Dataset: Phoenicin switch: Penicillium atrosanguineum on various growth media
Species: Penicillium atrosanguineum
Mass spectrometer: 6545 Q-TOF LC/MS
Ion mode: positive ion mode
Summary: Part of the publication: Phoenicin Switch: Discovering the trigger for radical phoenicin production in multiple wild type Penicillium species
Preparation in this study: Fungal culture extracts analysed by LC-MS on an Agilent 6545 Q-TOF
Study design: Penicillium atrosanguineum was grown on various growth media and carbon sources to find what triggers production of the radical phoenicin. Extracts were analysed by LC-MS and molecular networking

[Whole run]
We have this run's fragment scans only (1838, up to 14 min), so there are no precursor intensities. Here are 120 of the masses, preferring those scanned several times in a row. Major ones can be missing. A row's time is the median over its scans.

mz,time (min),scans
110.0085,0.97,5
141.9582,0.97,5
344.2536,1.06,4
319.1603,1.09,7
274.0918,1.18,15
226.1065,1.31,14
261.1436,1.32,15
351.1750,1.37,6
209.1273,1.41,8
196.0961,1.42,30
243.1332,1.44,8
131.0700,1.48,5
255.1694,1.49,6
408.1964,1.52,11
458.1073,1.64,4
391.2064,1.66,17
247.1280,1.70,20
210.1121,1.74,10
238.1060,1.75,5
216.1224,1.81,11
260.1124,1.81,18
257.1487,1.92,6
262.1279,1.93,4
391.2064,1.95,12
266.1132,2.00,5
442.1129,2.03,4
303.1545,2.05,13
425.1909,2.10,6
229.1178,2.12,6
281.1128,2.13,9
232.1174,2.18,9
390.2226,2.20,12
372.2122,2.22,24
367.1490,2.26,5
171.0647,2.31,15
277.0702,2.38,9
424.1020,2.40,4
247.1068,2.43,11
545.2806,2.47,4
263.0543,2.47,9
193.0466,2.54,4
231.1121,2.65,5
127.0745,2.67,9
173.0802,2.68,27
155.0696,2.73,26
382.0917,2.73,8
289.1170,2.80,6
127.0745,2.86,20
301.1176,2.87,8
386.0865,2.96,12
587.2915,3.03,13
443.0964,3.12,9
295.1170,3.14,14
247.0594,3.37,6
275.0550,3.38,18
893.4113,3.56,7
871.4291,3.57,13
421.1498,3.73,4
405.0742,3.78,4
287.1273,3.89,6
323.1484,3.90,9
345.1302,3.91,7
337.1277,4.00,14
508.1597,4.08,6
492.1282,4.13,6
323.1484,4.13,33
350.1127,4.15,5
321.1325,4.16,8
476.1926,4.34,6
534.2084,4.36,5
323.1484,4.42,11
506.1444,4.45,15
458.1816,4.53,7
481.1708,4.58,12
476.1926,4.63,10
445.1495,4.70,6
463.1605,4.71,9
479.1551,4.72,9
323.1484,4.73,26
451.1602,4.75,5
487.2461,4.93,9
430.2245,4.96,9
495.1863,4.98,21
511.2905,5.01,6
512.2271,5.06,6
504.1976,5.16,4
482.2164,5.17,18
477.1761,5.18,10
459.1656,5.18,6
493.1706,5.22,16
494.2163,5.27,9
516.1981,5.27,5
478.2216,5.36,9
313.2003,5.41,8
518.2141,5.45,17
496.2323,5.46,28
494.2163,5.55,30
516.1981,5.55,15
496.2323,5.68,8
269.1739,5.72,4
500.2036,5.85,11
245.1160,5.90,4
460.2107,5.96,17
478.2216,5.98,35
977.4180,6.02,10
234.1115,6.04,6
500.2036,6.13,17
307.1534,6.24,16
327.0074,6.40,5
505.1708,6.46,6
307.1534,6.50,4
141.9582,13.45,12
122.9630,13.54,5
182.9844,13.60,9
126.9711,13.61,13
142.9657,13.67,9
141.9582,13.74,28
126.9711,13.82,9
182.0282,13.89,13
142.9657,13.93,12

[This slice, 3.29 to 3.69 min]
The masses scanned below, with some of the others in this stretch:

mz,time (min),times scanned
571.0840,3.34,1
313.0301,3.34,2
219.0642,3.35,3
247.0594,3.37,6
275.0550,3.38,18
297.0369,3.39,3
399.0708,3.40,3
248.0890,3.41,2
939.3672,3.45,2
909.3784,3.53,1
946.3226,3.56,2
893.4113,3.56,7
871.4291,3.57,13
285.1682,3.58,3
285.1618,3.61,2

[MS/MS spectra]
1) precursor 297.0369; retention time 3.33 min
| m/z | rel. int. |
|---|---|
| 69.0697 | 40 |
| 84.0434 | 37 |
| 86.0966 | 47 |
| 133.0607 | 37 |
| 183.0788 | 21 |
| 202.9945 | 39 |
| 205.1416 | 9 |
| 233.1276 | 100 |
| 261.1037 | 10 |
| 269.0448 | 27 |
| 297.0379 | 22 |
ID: By mass alone: 86.0966 C5H12N+, 69.0697 C5H9+. Often a marker: 86.0966 (leucine or isoleucine immonium); isomers are possible.

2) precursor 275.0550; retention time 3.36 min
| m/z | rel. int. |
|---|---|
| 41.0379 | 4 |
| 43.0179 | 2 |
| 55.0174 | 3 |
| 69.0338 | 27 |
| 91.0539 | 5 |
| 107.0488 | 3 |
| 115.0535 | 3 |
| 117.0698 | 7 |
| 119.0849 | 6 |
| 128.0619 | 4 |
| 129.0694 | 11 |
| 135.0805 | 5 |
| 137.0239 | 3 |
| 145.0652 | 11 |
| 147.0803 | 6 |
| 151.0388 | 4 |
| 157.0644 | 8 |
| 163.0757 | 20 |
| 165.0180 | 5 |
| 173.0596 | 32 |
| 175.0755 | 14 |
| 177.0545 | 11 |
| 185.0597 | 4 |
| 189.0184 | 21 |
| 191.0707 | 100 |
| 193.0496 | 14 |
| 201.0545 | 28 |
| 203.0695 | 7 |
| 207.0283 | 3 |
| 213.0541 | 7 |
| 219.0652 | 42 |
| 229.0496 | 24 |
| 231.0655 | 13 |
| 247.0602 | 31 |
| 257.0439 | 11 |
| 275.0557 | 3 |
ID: Reads as metal adduct ion. Estimated probability 0.63.

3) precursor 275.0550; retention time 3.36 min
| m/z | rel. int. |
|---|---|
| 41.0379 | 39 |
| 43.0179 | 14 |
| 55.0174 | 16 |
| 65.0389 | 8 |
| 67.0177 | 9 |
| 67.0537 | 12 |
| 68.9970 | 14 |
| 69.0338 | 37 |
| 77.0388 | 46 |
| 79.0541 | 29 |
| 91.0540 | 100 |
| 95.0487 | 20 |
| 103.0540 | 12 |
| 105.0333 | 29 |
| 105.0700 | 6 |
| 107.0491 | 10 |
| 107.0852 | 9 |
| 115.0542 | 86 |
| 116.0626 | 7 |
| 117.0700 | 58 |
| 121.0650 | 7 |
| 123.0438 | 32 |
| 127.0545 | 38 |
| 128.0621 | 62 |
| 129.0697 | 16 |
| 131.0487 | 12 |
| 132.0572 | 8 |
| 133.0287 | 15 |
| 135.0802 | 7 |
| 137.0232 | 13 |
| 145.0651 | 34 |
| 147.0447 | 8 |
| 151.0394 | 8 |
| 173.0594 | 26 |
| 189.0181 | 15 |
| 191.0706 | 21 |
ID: Tentative composition C14H11O6+. Estimated probability 0.74.
Peak assignments: m/z 191.0706 C11H11O3+; m/z 173.0594 C11H9O2+; m/z 151.0394 C8H7O3+; m/z 147.0447 C9H7O2+; m/z 145.0651 C10H9O+; m/z 137.0232 C7H5O3+; m/z 133.0287 C8H5O2+; m/z 131.0487 C9H7O+; m/z 129.0697 C10H9+; m/z 128.0621 C10H8+•; m/z 127.0545 C10H7+; m/z 123.0438 C7H7O2+; m/z 115.0542 C9H7+; m/z 107.0491 C7H7O+; m/z 105.0333 C7H5O+; m/z 103.0540 C8H7+; m/z 95.0487 C6H7O+; m/z 91.0540 C7H7+; m/z 79.0541 C6H7+; m/z 77.0388 C6H5+; m/z 69.0338 C4H5O+; m/z 68.9970 C3HO2+; m/z 67.0177 C4H3O+; m/z 65.0389 C5H5+; m/z 55.0174 C3H3O+; m/z 43.0179 C2H3O+; m/z 41.0379 C3H5+

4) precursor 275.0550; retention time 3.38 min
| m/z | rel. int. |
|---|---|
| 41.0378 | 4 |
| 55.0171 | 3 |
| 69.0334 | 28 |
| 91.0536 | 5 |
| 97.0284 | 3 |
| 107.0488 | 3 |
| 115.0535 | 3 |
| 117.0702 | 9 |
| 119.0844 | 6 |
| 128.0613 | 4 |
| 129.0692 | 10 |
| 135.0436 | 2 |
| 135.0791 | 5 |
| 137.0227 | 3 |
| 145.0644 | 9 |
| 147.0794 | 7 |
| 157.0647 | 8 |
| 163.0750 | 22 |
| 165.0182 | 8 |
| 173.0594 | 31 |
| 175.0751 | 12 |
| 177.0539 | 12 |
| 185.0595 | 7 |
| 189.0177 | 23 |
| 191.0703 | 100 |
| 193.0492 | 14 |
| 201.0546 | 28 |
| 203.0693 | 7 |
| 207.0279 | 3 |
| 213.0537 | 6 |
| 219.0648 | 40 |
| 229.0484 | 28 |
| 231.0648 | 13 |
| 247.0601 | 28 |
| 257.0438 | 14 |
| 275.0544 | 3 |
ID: Reads as metal adduct ion. Estimated probability 0.63.

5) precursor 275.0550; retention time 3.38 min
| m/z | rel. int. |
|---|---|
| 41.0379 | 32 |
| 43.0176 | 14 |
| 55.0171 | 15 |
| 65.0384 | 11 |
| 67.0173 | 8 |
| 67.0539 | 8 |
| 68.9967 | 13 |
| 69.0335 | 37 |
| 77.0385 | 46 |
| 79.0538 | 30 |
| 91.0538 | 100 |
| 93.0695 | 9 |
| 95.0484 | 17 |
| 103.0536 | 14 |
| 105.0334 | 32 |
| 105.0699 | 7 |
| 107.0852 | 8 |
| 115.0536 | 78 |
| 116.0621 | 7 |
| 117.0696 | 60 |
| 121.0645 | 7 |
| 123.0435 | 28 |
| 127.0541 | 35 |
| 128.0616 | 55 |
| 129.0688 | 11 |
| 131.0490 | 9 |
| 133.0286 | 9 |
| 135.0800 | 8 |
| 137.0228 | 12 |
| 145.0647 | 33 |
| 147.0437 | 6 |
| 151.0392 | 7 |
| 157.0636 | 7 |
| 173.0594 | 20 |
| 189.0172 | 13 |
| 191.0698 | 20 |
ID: Tentative composition C14H11O6+. Estimated probability 0.74.
Peak assignments: m/z 191.0698 C11H11O3+; m/z 173.0594 C11H9O2+; m/z 157.0636 C11H9O+; m/z 151.0392 C8H7O3+; m/z 147.0437 C9H7O2+; m/z 145.0647 C10H9O+; m/z 137.0228 C7H5O3+; m/z 133.0286 C8H5O2+; m/z 131.0490 C9H7O+; m/z 129.0688 C10H9+; m/z 128.0616 C10H8+•; m/z 127.0541 C10H7+; m/z 123.0435 C7H7O2+; m/z 115.0536 C9H7+; m/z 105.0334 C7H5O+; m/z 103.0536 C8H7+; m/z 95.0484 C6H7O+; m/z 91.0538 C7H7+; m/z 79.0538 C6H7+; m/z 77.0385 C6H5+; m/z 69.0335 C4H5O+; m/z 68.9967 C3HO2+; m/z 67.0173 C4H3O+; m/z 65.0384 C5H5+; m/z 55.0171 C3H3O+; m/z 43.0176 C2H3O+; m/z 41.0379 C3H5+

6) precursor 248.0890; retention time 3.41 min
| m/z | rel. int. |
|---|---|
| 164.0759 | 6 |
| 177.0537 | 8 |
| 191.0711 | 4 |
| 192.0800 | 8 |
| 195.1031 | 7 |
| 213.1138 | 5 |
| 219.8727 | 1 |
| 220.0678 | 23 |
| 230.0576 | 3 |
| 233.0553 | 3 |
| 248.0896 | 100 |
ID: Tentative composition C11H15NNaO4+.

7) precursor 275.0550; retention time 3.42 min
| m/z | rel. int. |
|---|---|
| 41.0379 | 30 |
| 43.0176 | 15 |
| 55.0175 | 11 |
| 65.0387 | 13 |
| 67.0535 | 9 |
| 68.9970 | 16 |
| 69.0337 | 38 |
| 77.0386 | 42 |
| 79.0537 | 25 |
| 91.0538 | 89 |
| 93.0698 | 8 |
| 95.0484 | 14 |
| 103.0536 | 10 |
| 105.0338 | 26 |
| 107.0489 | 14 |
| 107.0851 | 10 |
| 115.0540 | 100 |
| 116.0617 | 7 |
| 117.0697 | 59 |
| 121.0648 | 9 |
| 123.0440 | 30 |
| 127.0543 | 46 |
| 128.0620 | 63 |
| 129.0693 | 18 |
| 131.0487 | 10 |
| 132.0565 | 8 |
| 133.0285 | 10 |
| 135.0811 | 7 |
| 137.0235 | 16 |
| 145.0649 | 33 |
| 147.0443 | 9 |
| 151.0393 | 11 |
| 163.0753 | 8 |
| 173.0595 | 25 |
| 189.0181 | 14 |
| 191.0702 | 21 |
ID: Tentative composition C14H11O6+. Estimated probability 0.74.
Peak assignments: m/z 191.0702 C11H11O3+; m/z 173.0595 C11H9O2+; m/z 151.0393 C8H7O3+; m/z 147.0443 C9H7O2+; m/z 145.0649 C10H9O+; m/z 137.0235 C7H5O3+; m/z 133.0285 C8H5O2+; m/z 131.0487 C9H7O+; m/z 129.0693 C10H9+; m/z 128.0620 C10H8+•; m/z 127.0543 C10H7+; m/z 123.0440 C7H7O2+; m/z 115.0540 C9H7+; m/z 107.0489 C7H7O+; m/z 105.0338 C7H5O+; m/z 103.0536 C8H7+; m/z 95.0484 C6H7O+; m/z 91.0538 C7H7+; m/z 79.0537 C6H7+; m/z 77.0386 C6H5+; m/z 69.0337 C4H5O+; m/z 68.9970 C3HO2+; m/z 65.0387 C5H5+; m/z 55.0175 C3H3O+; m/z 43.0176 C2H3O+; m/z 41.0379 C3H5+

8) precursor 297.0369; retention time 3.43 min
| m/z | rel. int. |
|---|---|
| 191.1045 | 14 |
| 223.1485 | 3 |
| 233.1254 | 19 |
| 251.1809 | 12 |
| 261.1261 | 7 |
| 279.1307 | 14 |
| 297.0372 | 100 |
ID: Tentative composition C14H10NaO6+. This ion alone may not settle the call.

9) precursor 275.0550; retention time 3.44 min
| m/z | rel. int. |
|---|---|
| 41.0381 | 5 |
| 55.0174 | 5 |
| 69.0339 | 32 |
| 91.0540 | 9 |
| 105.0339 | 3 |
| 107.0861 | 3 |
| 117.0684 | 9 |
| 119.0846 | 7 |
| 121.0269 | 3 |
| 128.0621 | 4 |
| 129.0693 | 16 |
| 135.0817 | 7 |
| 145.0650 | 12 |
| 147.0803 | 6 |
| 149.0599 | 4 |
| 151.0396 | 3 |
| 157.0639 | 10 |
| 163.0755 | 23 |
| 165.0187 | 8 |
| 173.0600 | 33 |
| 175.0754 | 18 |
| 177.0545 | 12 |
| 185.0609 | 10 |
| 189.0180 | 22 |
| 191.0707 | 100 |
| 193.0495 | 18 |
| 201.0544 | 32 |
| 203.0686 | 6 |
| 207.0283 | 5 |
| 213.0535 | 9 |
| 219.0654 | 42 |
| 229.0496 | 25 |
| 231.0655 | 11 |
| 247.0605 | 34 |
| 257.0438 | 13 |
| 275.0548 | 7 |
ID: Reads as metal adduct ion. Estimated probability 0.63.

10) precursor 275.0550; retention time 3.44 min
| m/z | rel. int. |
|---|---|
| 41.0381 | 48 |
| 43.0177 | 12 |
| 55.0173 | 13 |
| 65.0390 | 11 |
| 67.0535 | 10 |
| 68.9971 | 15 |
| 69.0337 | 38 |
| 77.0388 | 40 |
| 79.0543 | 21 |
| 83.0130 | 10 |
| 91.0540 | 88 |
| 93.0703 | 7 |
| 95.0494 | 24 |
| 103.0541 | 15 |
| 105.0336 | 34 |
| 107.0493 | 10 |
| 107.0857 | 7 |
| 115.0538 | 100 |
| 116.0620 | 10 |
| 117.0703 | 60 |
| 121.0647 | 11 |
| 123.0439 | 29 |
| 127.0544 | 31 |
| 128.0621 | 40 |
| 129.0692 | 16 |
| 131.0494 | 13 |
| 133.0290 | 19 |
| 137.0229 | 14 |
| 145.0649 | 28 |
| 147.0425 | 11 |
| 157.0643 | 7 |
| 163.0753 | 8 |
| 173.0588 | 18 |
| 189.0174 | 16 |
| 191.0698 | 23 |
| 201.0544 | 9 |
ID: Tentative composition C14H11O6+. Estimated probability 0.74.
Peak assignments: m/z 201.0544 C12H9O3+; m/z 191.0698 C11H11O3+; m/z 173.0588 C11H9O2+; m/z 157.0643 C11H9O+; m/z 145.0649 C10H9O+; m/z 137.0229 C7H5O3+; m/z 133.0290 C8H5O2+; m/z 131.0494 C9H7O+; m/z 129.0692 C10H9+; m/z 128.0621 C10H8+•; m/z 127.0544 C10H7+; m/z 123.0439 C7H7O2+; m/z 116.0620 C9H8+•; m/z 115.0538 C9H7+; m/z 107.0493 C7H7O+; m/z 105.0336 C7H5O+; m/z 103.0541 C8H7+; m/z 95.0494 C6H7O+; m/z 91.0540 C7H7+; m/z 83.0130 C4H3O2+; m/z 79.0543 C6H7+; m/z 77.0388 C6H5+; m/z 69.0337 C4H5O+; m/z 68.9971 C3HO2+; m/z 65.0390 C5H5+; m/z 55.0173 C3H3O+; m/z 43.0177 C2H3O+; m/z 41.0381 C3H5+

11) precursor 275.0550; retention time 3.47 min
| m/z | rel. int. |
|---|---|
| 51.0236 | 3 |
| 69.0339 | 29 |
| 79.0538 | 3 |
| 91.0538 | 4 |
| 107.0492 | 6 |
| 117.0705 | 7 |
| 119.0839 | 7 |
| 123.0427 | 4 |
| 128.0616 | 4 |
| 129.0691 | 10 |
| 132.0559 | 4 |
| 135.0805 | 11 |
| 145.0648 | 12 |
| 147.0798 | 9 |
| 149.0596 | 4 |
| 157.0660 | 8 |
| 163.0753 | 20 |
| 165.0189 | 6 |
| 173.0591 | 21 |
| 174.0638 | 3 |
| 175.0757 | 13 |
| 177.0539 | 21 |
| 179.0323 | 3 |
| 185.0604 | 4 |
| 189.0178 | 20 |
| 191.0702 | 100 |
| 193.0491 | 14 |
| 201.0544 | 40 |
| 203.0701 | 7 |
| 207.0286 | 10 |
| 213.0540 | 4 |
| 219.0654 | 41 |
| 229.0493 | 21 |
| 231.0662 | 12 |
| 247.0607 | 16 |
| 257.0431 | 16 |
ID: Reads as metal adduct ion. Estimated probability 0.63.

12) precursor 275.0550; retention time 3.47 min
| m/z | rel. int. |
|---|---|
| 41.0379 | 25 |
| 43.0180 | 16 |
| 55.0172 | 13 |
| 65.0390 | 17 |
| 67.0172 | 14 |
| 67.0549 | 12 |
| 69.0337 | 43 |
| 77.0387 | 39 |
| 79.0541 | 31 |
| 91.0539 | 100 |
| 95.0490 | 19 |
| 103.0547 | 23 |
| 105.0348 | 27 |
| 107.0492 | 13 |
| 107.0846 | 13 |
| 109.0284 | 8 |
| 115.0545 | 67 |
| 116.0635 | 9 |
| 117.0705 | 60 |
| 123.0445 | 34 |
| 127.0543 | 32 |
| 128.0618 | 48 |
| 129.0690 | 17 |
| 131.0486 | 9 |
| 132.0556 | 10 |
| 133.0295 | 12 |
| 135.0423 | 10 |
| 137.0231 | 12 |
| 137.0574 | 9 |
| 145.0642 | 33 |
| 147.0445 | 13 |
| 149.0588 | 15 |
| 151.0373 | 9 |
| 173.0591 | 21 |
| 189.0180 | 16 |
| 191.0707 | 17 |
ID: Tentative composition C14H11O6+. Estimated probability 0.74.
Peak assignments: m/z 191.0707 C11H11O3+; m/z 173.0591 C11H9O2+; m/z 147.0445 C9H7O2+; m/z 145.0642 C10H9O+; m/z 137.0231 C7H5O3+; m/z 131.0486 C9H7O+; m/z 129.0690 C10H9+; m/z 128.0618 C10H8+•; m/z 127.0543 C10H7+; m/z 123.0445 C7H7O2+; m/z 115.0545 C9H7+; m/z 109.0284 C6H5O2+; m/z 107.0492 C7H7O+; m/z 103.0547 C8H7+; m/z 95.0490 C6H7O+; m/z 91.0539 C7H7+; m/z 79.0541 C6H7+; m/z 77.0387 C6H5+; m/z 69.0337 C4H5O+; m/z 67.0172 C4H3O+; m/z 65.0390 C5H5+; m/z 55.0172 C3H3O+; m/z 43.0180 C2H3O+; m/z 41.0379 C3H5+

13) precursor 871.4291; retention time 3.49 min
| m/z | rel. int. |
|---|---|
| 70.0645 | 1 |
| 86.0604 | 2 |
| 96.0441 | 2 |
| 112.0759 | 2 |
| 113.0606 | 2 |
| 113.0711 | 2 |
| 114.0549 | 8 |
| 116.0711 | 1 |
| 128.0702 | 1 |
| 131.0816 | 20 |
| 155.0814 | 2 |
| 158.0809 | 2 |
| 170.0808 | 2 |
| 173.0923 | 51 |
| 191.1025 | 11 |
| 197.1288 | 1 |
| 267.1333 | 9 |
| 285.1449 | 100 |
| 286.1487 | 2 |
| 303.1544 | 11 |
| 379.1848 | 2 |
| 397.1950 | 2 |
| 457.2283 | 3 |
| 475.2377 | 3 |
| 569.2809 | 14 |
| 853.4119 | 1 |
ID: Likely formula C39H62N6O16 ([M+H]+, ion C39H63N6O16+). Estimated probability 0.80.
Chance of each structure for C39H62N6O16 [M+H]+: CC(=O)NC(CCCN(O)C(=O)C=C(C)CCOC(=O)C(CCCN(O)C(=O)C=C(C)CCOC(=O)C(CCCN(O)C(=O)C=C(C)CCO)NC(C)=O)NC(C)=O)C(=O)O (in silico): 0.18; something else: 0.82
Peak assignments: m/z 191.1025 C7H15N2O4+; m/z 173.0923 C7H13N2O3+; m/z 131.0816 C5H11N2O2+; m/z 114.0549 C5H8NO2+

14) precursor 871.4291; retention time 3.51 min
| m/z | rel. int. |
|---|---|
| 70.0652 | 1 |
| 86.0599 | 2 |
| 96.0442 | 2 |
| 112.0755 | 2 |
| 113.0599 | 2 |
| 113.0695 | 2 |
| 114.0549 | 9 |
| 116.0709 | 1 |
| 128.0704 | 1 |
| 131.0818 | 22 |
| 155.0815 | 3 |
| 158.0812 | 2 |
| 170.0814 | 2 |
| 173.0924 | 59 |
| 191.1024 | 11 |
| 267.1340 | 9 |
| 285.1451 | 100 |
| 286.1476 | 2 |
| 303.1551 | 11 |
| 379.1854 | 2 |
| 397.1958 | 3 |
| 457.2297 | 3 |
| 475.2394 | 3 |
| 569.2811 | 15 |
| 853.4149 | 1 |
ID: Likely formula C39H62N6O16 ([M+H]+, ion C39H63N6O16+). Estimated probability 0.80.
Chance of each structure for C39H62N6O16 [M+H]+: CC(=O)NC(CCCN(O)C(=O)C=C(C)CCOC(=O)C(CCCN(O)C(=O)C=C(C)CCOC(=O)C(CCCN(O)C(=O)C=C(C)CCO)NC(C)=O)NC(C)=O)C(=O)O (in silico): 0.18; something else: 0.82
Peak assignments: m/z 191.1024 C7H15N2O4+; m/z 173.0924 C7H13N2O3+; m/z 131.0818 C5H11N2O2+; m/z 114.0549 C5H8NO2+

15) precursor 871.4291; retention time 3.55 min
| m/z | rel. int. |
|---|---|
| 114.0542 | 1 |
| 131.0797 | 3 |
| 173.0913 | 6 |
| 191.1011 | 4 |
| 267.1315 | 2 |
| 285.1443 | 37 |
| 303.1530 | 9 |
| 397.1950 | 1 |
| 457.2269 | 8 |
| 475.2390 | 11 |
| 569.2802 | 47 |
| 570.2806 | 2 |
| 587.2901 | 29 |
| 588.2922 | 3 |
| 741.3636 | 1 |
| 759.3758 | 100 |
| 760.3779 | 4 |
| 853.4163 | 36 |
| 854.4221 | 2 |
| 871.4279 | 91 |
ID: Likely formula C39H62N6O16 ([M+H]+, ion C39H63N6O16+). Estimated probability 0.92.
Chance of each structure for C39H62N6O16 [M+H]+: CC(=O)NC(CCCN(O)C(=O)C=C(C)CCOC(=O)C(CCCN(O)C(=O)C=C(C)CCOC(=O)C(CCCN(O)C(=O)C=C(C)CCO)NC(C)=O)NC(C)=O)C(=O)O (in silico): 0.22; something else: 0.78
Peak assignments: m/z 871.4279 C39H63N6O16+ (precursor); m/z 853.4163 C39H61N6O15+; m/z 173.0913 C7H13N2O3+

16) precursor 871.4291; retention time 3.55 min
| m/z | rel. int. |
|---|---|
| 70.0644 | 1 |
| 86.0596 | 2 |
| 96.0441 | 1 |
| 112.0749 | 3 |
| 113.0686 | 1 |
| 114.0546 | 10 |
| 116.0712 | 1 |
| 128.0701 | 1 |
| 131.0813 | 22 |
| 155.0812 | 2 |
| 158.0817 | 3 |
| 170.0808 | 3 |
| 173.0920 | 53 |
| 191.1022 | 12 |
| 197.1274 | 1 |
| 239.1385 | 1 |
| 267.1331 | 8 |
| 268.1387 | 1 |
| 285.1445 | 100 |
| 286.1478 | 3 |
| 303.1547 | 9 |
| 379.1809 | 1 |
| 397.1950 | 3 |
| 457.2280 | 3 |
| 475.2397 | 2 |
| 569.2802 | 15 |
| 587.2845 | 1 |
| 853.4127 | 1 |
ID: Likely formula C39H62N6O16 ([M+H]+, ion C39H63N6O16+). Estimated probability 0.80.
Chance of each structure for C39H62N6O16 [M+H]+: CC(=O)NC(CCCN(O)C(=O)C=C(C)CCOC(=O)C(CCCN(O)C(=O)C=C(C)CCOC(=O)C(CCCN(O)C(=O)C=C(C)CCO)NC(C)=O)NC(C)=O)C(=O)O (in silico): 0.18; something else: 0.82
Peak assignments: m/z 267.1331 C13H19N2O4+; m/z 191.1022 C7H15N2O4+; m/z 173.0920 C7H13N2O3+; m/z 131.0813 C5H11N2O2+; m/z 114.0546 C5H8NO2+

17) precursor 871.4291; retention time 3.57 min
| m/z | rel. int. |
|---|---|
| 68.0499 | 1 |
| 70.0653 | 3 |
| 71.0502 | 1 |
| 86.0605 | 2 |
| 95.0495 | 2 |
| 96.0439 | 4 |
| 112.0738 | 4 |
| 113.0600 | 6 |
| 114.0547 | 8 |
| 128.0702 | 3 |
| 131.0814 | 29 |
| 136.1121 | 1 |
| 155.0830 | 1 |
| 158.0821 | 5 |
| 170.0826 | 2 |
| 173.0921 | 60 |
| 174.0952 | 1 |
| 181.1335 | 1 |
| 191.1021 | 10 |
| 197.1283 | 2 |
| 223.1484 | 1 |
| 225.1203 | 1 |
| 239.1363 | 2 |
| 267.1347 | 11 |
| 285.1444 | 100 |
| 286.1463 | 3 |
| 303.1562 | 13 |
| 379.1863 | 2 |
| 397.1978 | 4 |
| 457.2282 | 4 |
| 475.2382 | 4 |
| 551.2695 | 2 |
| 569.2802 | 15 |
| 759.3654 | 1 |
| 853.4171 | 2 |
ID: Likely formula C39H62N6O16 ([M+H]+, ion C39H63N6O16+). Estimated probability 0.80.
Chance of each structure for C39H62N6O16 [M+H]+: CC(=O)NC(CCCN(O)C(=O)C=C(C)CCOC(=O)C(CCCN(O)C(=O)C=C(C)CCOC(=O)C(CCCN(O)C(=O)C=C(C)CCO)NC(C)=O)NC(C)=O)C(=O)O (in silico): 0.18; something else: 0.82
Peak assignments: m/z 191.1021 C7H15N2O4+; m/z 173.0921 C7H13N2O3+; m/z 158.0821 C7H12NO3+; m/z 131.0814 C5H11N2O2+; m/z 114.0547 C5H8NO2+; m/z 113.0600 C6H9O2+

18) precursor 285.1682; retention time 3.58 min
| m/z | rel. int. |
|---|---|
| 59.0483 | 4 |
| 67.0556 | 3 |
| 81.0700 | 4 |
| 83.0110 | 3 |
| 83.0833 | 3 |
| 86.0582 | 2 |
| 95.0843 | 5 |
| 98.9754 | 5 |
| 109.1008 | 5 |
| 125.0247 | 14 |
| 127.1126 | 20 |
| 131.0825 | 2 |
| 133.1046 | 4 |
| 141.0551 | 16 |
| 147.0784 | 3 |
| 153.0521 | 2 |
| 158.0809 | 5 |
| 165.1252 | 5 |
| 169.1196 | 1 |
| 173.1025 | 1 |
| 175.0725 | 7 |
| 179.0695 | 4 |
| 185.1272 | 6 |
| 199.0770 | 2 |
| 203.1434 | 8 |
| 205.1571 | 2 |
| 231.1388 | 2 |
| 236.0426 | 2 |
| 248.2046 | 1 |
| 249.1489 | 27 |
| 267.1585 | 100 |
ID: Neutral losses: H2O to 267.1585, 2 H2O to 249.1489. Tentative formulas, best first: C15H25O5+, score 0.94. If right, neutral C15H24O5, [M+H]+. Assuming C15H25O5+: peaks explained: 267.1585 C15H23O4+, 249.1489 C15H21O3+, 203.1434 C14H19O+, 141.0551 C7H9O3+, 127.1126 C8H15O+, 109.1008 C8H13+, 81.0700 C6H9+, 59.0483 C3H7O+.

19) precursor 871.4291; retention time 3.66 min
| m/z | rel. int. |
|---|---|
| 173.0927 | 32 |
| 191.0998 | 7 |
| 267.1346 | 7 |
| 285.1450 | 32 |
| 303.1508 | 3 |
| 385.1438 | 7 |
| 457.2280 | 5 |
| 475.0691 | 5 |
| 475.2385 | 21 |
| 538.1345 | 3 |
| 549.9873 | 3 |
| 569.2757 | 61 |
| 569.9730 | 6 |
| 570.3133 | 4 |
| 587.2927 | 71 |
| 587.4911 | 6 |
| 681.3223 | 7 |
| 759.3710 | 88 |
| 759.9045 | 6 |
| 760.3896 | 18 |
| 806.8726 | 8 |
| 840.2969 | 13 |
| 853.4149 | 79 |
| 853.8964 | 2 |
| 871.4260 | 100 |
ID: Likely formula C39H62N6O16 ([M+H]+, ion C39H63N6O16+). Estimated probability 0.90.
Chance of each structure for C39H62N6O16 [M+H]+: CC(=O)NC(CCCN(O)C(=O)C=C(C)CCOC(=O)C(CCCN(O)C(=O)C=C(C)CCOC(=O)C(CCCN(O)C(=O)C=C(C)CCO)NC(C)=O)NC(C)=O)C(=O)O (in silico): 0.22; something else: 0.78
Peak assignments: m/z 871.4260 C39H63N6O16+ (precursor); m/z 853.4149 C39H61N6O15+; m/z 173.0927 C7H13N2O3+

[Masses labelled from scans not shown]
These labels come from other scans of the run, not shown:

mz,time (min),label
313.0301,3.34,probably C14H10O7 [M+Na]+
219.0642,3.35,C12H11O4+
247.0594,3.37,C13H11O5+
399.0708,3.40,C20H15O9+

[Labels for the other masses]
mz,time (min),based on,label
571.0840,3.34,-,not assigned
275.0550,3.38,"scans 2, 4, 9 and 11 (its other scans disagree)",probably a metal adduct ion
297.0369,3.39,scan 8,tentatively C14H10NaO6+
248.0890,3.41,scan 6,tentatively C11H15NNaO4+
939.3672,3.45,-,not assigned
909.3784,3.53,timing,probably [M+K]+ of the molecule that gives 871.4291 (C39H62N6O16)
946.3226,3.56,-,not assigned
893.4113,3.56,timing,probably [M+Na]+ of the molecule that gives 871.4291 (C39H62N6O16)
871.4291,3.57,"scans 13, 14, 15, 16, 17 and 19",probably C39H62N6O16 [M+H]+
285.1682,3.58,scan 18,not assigned
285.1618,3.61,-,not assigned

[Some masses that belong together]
- At 3.57 min, 3 masses probably come from one molecule, C39H62N6O16: 871.4291 [M+H]+, 893.4113 [M+Na]+ and 909.3784 [M+K]+.